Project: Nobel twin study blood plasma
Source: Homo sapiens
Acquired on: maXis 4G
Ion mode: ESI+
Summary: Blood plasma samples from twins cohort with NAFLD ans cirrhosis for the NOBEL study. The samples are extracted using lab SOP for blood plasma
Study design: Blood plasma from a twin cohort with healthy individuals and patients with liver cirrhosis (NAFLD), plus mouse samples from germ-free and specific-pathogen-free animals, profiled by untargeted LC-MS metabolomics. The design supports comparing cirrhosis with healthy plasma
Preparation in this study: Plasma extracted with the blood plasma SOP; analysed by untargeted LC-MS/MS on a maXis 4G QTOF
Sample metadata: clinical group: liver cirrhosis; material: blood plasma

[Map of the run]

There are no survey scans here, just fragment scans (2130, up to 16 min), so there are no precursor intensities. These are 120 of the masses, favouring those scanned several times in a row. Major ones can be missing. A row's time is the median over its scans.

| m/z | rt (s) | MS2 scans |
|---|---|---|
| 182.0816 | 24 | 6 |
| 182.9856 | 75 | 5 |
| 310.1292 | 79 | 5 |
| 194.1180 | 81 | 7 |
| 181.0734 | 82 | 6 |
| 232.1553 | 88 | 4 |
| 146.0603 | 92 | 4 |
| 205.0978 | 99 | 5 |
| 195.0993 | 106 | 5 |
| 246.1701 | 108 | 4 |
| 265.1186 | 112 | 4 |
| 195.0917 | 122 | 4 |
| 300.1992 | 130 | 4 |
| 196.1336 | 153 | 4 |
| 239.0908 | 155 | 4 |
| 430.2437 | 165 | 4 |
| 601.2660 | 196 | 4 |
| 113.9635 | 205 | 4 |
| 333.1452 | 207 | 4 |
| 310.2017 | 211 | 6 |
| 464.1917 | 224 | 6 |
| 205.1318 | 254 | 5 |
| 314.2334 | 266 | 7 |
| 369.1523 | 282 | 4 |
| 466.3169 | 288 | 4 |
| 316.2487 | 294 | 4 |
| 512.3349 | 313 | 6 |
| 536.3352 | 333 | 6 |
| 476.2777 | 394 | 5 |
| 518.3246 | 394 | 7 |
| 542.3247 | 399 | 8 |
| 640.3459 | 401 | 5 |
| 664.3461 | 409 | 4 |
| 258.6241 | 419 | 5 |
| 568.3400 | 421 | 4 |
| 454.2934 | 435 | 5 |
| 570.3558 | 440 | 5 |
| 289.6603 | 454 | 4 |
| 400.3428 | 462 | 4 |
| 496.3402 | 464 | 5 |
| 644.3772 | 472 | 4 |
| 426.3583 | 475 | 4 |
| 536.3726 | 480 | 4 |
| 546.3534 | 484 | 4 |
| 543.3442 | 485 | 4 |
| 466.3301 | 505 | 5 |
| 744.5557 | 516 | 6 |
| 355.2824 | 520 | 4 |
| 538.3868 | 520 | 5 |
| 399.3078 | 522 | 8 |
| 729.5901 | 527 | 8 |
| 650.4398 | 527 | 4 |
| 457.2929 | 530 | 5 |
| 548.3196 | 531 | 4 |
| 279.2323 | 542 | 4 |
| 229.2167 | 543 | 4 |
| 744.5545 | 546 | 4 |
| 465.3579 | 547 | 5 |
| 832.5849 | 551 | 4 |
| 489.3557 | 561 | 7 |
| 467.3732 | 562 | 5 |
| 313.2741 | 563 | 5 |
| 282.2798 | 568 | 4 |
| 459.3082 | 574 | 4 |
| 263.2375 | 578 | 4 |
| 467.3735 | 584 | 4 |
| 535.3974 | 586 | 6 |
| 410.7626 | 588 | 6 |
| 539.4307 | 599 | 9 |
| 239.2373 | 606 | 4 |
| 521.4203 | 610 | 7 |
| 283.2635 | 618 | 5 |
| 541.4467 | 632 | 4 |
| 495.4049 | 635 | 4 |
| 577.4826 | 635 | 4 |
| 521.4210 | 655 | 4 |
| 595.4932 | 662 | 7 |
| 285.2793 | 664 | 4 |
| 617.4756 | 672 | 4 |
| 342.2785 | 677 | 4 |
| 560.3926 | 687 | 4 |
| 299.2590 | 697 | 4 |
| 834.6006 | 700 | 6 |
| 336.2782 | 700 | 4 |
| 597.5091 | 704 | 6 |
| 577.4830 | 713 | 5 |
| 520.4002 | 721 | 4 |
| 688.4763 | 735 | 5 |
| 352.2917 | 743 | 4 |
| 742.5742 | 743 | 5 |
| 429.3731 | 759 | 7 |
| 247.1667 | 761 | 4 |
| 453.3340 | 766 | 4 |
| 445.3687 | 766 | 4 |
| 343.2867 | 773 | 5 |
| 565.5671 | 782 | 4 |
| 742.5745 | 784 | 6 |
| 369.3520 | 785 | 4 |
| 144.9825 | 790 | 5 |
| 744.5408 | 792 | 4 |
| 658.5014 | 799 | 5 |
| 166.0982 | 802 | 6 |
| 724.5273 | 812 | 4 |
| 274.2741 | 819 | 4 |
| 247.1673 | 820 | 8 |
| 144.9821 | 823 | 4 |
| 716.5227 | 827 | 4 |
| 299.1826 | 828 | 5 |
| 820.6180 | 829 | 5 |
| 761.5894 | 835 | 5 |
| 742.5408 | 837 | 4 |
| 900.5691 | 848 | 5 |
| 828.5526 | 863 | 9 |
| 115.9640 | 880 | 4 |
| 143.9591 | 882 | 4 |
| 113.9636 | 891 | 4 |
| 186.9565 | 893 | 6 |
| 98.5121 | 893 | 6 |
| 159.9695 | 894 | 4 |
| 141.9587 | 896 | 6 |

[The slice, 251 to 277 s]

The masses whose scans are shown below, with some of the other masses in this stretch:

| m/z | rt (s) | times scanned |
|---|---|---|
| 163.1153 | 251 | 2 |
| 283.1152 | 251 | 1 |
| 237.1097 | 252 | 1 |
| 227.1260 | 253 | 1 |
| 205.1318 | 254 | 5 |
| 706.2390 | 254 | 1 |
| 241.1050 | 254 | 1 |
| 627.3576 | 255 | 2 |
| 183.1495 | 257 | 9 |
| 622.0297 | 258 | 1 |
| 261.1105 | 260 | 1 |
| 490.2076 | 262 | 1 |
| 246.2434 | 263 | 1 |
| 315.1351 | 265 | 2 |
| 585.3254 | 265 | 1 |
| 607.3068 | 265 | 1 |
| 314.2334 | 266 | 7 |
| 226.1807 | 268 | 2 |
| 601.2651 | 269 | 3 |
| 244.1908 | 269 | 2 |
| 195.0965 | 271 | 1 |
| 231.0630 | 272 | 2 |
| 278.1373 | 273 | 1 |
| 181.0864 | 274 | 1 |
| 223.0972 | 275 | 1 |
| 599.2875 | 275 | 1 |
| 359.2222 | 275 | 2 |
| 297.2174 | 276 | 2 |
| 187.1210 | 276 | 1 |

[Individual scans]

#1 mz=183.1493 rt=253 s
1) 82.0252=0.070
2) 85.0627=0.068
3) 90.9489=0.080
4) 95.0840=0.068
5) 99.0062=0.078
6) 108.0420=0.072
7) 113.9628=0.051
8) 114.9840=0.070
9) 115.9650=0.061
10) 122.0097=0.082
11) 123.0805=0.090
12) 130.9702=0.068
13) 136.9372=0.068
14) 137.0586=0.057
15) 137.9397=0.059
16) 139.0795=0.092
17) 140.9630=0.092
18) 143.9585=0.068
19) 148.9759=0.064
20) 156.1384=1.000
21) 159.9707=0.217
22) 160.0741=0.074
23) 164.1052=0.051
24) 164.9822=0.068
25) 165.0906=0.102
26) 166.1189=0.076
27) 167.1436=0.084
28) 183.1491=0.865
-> Ion C10H19N2O+, likely [M+H]+ of C10H18N2O; structure open. Estimated probability 0.80.
Peak assignments:
- 123.0805: C8H11O+ (C2H8N2 lost)
- 156.1384: C9H18NO+ (HCN lost)
- 183.1491: precursor

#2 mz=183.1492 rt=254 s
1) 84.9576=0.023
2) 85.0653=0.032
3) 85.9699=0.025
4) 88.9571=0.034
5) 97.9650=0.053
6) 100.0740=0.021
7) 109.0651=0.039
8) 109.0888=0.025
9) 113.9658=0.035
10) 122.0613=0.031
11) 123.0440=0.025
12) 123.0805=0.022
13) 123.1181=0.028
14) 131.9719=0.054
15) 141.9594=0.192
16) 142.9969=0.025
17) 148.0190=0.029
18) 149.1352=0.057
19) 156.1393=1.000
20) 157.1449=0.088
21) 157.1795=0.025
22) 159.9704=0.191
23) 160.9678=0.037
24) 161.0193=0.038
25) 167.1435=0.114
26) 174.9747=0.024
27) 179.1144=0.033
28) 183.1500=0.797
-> Ion C10H19N2O+, likely [M+H]+ of C10H18N2O; structure open. A better scan would help confirm this. Estimated probability 0.86.
Peak assignments:
- 156.1393: C9H18NO+ (HCN lost)
- 183.1500: precursor

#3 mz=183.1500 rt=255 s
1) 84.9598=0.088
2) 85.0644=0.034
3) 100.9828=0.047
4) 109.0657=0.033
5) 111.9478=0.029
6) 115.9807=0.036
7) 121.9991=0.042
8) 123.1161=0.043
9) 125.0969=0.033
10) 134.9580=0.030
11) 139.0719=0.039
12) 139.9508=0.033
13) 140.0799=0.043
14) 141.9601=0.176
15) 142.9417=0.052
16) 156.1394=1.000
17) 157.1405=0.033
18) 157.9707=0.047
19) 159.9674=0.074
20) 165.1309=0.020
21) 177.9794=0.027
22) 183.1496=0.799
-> Ion C10H19N2O+, likely [M+H]+ of C10H18N2O; structure open. A better scan would help confirm this. Estimated probability 0.86.
Peak assignments:
- 123.1161: C9H15+ (CH4N2O lost)
- 156.1394: C9H18NO+ (HCN lost)
- 183.1496: precursor

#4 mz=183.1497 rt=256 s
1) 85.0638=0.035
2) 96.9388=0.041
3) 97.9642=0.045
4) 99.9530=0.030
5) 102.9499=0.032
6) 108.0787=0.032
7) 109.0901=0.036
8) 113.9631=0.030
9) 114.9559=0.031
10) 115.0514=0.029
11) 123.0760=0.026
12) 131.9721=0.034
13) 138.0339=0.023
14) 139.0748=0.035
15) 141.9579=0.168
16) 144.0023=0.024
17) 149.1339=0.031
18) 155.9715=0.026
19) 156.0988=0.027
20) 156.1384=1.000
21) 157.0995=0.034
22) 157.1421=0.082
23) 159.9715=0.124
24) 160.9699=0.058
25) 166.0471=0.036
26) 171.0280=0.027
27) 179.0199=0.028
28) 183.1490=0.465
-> Ion C10H19N2O+, likely [M+H]+ of C10H18N2O; structure open. A better scan would help confirm this. Estimated probability 0.86.
Peak assignments:
- 156.1384: C9H18NO+ (HCN lost)
- 183.1490: precursor

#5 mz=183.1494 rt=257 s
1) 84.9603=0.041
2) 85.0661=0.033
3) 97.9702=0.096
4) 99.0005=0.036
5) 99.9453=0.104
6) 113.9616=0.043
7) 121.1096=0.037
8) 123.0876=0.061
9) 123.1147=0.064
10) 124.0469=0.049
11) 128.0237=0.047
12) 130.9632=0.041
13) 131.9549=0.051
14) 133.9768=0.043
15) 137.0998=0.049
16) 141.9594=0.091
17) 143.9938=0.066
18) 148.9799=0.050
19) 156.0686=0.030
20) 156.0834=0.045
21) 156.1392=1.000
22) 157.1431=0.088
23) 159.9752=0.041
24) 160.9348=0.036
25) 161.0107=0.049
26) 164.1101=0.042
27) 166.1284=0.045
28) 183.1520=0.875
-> Neutral losses: HCN to 156.1392. Small ions: 156.1392 C9H18NO+.

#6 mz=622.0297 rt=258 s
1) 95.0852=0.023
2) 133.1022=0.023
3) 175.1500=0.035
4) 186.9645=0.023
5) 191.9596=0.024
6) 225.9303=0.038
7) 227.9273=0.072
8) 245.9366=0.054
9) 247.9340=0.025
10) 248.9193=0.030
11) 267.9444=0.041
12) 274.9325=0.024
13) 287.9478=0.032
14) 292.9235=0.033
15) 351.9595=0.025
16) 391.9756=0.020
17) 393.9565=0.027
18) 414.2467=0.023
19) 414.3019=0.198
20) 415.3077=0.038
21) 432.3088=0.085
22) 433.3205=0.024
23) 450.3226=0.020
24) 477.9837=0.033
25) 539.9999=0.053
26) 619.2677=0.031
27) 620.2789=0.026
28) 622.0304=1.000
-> Small ions: 95.0852 C7H11+.

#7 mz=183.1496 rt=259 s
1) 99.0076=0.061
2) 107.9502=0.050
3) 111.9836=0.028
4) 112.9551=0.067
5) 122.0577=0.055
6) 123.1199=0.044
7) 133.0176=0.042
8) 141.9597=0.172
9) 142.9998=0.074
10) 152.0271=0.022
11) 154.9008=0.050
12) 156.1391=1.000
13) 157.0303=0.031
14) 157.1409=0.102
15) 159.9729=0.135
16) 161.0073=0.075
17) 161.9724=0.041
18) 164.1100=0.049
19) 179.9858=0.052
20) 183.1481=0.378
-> Ion C10H19N2O+, likely [M+H]+ of C10H18N2O; structure open. A better scan would help confirm this. Estimated probability 0.92.
Peak assignments:
- 156.1391: C9H18NO+ (HCN lost)
- 183.1481: precursor

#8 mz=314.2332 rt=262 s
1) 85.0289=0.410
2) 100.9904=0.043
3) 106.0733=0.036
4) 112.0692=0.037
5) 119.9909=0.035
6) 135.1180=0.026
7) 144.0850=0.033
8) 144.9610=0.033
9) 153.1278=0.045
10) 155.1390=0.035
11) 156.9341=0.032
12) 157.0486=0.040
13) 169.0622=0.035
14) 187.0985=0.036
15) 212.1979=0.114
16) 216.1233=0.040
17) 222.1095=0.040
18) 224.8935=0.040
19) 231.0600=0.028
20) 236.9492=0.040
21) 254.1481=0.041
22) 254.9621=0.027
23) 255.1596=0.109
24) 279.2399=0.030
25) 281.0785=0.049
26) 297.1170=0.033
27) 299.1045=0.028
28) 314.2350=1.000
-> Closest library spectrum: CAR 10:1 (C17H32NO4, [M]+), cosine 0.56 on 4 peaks; too weak to name it. Candidate ion formulas, none certain: C17H32NO4+ 0.09. Neutral losses: C3H9N to 255.1596. Small ions: 153.1278 C10H17O+, 85.0289 C4H5O2+.

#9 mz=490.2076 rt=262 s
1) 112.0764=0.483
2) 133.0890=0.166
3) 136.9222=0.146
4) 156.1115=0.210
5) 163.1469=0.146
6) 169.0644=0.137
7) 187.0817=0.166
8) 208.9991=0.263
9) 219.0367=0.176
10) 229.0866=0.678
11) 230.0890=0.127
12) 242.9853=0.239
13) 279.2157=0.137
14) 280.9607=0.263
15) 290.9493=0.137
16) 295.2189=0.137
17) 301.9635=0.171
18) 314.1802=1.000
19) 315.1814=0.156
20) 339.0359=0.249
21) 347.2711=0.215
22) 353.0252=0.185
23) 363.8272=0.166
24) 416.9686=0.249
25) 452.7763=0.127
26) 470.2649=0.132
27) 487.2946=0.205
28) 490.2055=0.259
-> Tentative composition C25H32NO9+. A better scan would help confirm this. Some main peaks are unassigned, so the spectrum may be mixed.

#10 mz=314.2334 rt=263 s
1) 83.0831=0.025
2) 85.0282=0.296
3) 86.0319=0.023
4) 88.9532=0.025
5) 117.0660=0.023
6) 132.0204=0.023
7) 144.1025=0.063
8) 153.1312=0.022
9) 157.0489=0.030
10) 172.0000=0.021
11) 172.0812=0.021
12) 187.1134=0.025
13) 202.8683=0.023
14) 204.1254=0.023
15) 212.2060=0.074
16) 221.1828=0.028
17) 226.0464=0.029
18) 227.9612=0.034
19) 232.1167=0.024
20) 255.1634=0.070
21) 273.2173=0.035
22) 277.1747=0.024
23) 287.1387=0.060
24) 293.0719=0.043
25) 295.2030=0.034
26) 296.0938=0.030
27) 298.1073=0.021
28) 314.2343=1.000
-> Tentative composition C17H32NO4+. Estimated probability 0.85.
Peak assignments:
- 85.0282: C4H5O2+
- 144.1025: C7H14NO2+
- 157.0489: C7H9O4+
- 314.2343: precursor

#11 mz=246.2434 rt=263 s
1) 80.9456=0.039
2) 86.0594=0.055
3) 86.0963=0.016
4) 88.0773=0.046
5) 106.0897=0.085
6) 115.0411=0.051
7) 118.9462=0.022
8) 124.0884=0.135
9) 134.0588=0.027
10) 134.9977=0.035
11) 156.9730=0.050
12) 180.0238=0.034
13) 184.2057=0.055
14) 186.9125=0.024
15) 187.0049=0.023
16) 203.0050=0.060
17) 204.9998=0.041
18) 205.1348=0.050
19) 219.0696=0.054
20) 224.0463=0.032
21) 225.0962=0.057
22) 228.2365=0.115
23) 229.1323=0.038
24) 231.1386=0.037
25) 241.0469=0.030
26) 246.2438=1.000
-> Tentative composition C14H32NO2+.

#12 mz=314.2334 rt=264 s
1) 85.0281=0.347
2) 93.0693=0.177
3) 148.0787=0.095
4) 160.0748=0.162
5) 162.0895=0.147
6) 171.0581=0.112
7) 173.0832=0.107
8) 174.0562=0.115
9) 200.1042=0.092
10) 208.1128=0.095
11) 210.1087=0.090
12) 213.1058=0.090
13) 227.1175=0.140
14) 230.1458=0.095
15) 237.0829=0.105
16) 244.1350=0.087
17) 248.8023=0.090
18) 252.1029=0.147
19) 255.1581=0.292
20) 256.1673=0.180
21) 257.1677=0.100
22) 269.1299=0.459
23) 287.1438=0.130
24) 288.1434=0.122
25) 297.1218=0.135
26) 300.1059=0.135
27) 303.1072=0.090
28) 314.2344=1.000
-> Tentative composition C17H32NO4+.

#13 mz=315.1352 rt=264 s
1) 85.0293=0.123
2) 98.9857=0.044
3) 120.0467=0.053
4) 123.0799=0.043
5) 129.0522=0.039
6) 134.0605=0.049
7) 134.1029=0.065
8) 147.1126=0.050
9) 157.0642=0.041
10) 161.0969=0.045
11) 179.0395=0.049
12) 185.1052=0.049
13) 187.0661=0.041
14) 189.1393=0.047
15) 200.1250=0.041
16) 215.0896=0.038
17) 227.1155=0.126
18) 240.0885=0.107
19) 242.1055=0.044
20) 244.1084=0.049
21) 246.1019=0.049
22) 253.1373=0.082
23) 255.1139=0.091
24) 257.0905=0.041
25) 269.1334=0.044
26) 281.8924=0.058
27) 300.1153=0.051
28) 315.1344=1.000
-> Ion formula C17H19N2O4+; adduct and structure open. A better scan would help confirm this.

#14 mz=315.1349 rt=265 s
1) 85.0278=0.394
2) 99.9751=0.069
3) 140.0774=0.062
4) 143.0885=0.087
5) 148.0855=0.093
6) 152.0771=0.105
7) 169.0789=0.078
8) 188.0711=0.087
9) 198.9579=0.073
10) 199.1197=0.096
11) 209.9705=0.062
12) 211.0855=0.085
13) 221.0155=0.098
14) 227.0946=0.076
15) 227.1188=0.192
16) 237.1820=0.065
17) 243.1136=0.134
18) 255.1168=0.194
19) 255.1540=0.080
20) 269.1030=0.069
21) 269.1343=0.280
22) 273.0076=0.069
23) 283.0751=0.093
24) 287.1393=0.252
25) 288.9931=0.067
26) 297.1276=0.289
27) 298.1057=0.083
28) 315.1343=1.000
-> Ion C17H19N2O4+, likely [M+H]+ of C17H18N2O4; structure open.

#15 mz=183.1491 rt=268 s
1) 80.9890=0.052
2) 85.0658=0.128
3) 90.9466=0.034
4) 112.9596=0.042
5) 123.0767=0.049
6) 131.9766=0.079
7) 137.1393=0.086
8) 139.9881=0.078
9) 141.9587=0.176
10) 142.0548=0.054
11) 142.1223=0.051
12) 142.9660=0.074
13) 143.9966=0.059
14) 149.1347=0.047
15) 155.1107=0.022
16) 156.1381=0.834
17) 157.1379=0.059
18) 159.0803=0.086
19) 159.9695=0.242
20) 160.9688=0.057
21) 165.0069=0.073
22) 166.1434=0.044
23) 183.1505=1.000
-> Ion C10H19N2O+, likely [M+H]+ of C10H18N2O; structure open. A better scan would help confirm this. Estimated probability 0.86.
Peak assignments:
- 142.1223: C8H16NO+ (C2H3N lost)
- 156.1381: C9H18NO+ (HCN lost)
- 183.1505: precursor

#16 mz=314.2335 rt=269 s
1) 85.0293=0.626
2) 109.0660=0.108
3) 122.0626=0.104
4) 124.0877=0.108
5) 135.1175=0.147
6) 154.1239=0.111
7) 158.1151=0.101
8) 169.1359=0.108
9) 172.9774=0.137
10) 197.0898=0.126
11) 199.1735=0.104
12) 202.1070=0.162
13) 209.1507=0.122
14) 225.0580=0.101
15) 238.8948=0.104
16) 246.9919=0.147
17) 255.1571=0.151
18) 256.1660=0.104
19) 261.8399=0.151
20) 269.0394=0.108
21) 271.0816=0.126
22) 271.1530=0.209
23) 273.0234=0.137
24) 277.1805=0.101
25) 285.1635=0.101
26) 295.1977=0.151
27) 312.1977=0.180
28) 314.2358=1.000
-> Small ions: 135.1175 C10H15+, 85.0293 C4H5O2+.

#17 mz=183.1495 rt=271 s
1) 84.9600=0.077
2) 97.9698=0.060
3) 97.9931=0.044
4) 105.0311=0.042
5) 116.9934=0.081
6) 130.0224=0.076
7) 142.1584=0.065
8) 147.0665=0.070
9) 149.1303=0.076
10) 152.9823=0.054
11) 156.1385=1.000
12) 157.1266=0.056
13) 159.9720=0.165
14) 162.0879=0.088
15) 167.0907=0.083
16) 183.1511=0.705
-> Neutral losses: HCN to 156.1385. Small ions: 156.1385 C9H18NO+.

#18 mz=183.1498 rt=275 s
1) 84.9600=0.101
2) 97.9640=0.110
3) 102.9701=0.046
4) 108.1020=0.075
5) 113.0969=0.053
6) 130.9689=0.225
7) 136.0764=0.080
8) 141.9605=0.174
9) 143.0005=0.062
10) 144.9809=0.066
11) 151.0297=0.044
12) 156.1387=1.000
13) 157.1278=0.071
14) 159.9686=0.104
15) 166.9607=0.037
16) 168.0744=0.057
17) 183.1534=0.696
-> Neutral losses: HCN to 156.1387. Small ions: 156.1387 C9H18NO+, 113.0969 C7H13O+.

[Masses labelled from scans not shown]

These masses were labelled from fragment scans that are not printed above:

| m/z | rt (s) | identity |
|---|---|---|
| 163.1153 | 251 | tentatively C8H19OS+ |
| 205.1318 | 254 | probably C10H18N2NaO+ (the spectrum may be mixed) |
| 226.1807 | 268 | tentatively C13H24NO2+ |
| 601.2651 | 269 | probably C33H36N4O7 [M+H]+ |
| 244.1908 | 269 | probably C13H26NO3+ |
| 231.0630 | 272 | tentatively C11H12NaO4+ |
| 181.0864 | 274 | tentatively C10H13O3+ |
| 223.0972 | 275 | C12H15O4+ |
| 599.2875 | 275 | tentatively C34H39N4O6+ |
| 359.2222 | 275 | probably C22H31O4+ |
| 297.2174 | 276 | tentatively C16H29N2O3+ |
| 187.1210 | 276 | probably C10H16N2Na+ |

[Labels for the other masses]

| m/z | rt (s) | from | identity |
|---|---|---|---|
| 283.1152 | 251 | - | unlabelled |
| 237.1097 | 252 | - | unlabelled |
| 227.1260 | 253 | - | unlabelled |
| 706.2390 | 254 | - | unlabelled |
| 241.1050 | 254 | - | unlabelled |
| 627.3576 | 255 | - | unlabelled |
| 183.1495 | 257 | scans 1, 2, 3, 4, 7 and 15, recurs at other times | probably C10H18N2O [M+H]+ (perhaps background, or a peak's tail) |
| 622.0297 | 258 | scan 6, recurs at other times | unlabelled (perhaps background, or a peak's tail) |
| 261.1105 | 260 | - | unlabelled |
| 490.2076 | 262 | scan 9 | tentatively C25H32NO9+ (the spectrum may be mixed) |
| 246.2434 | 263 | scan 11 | tentatively C14H32NO2+ |
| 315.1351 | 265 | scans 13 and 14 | probably C17H18N2O4 [M+H]+ |
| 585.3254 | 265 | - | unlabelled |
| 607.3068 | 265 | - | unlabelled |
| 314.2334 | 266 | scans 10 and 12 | tentatively C17H32NO4+ |
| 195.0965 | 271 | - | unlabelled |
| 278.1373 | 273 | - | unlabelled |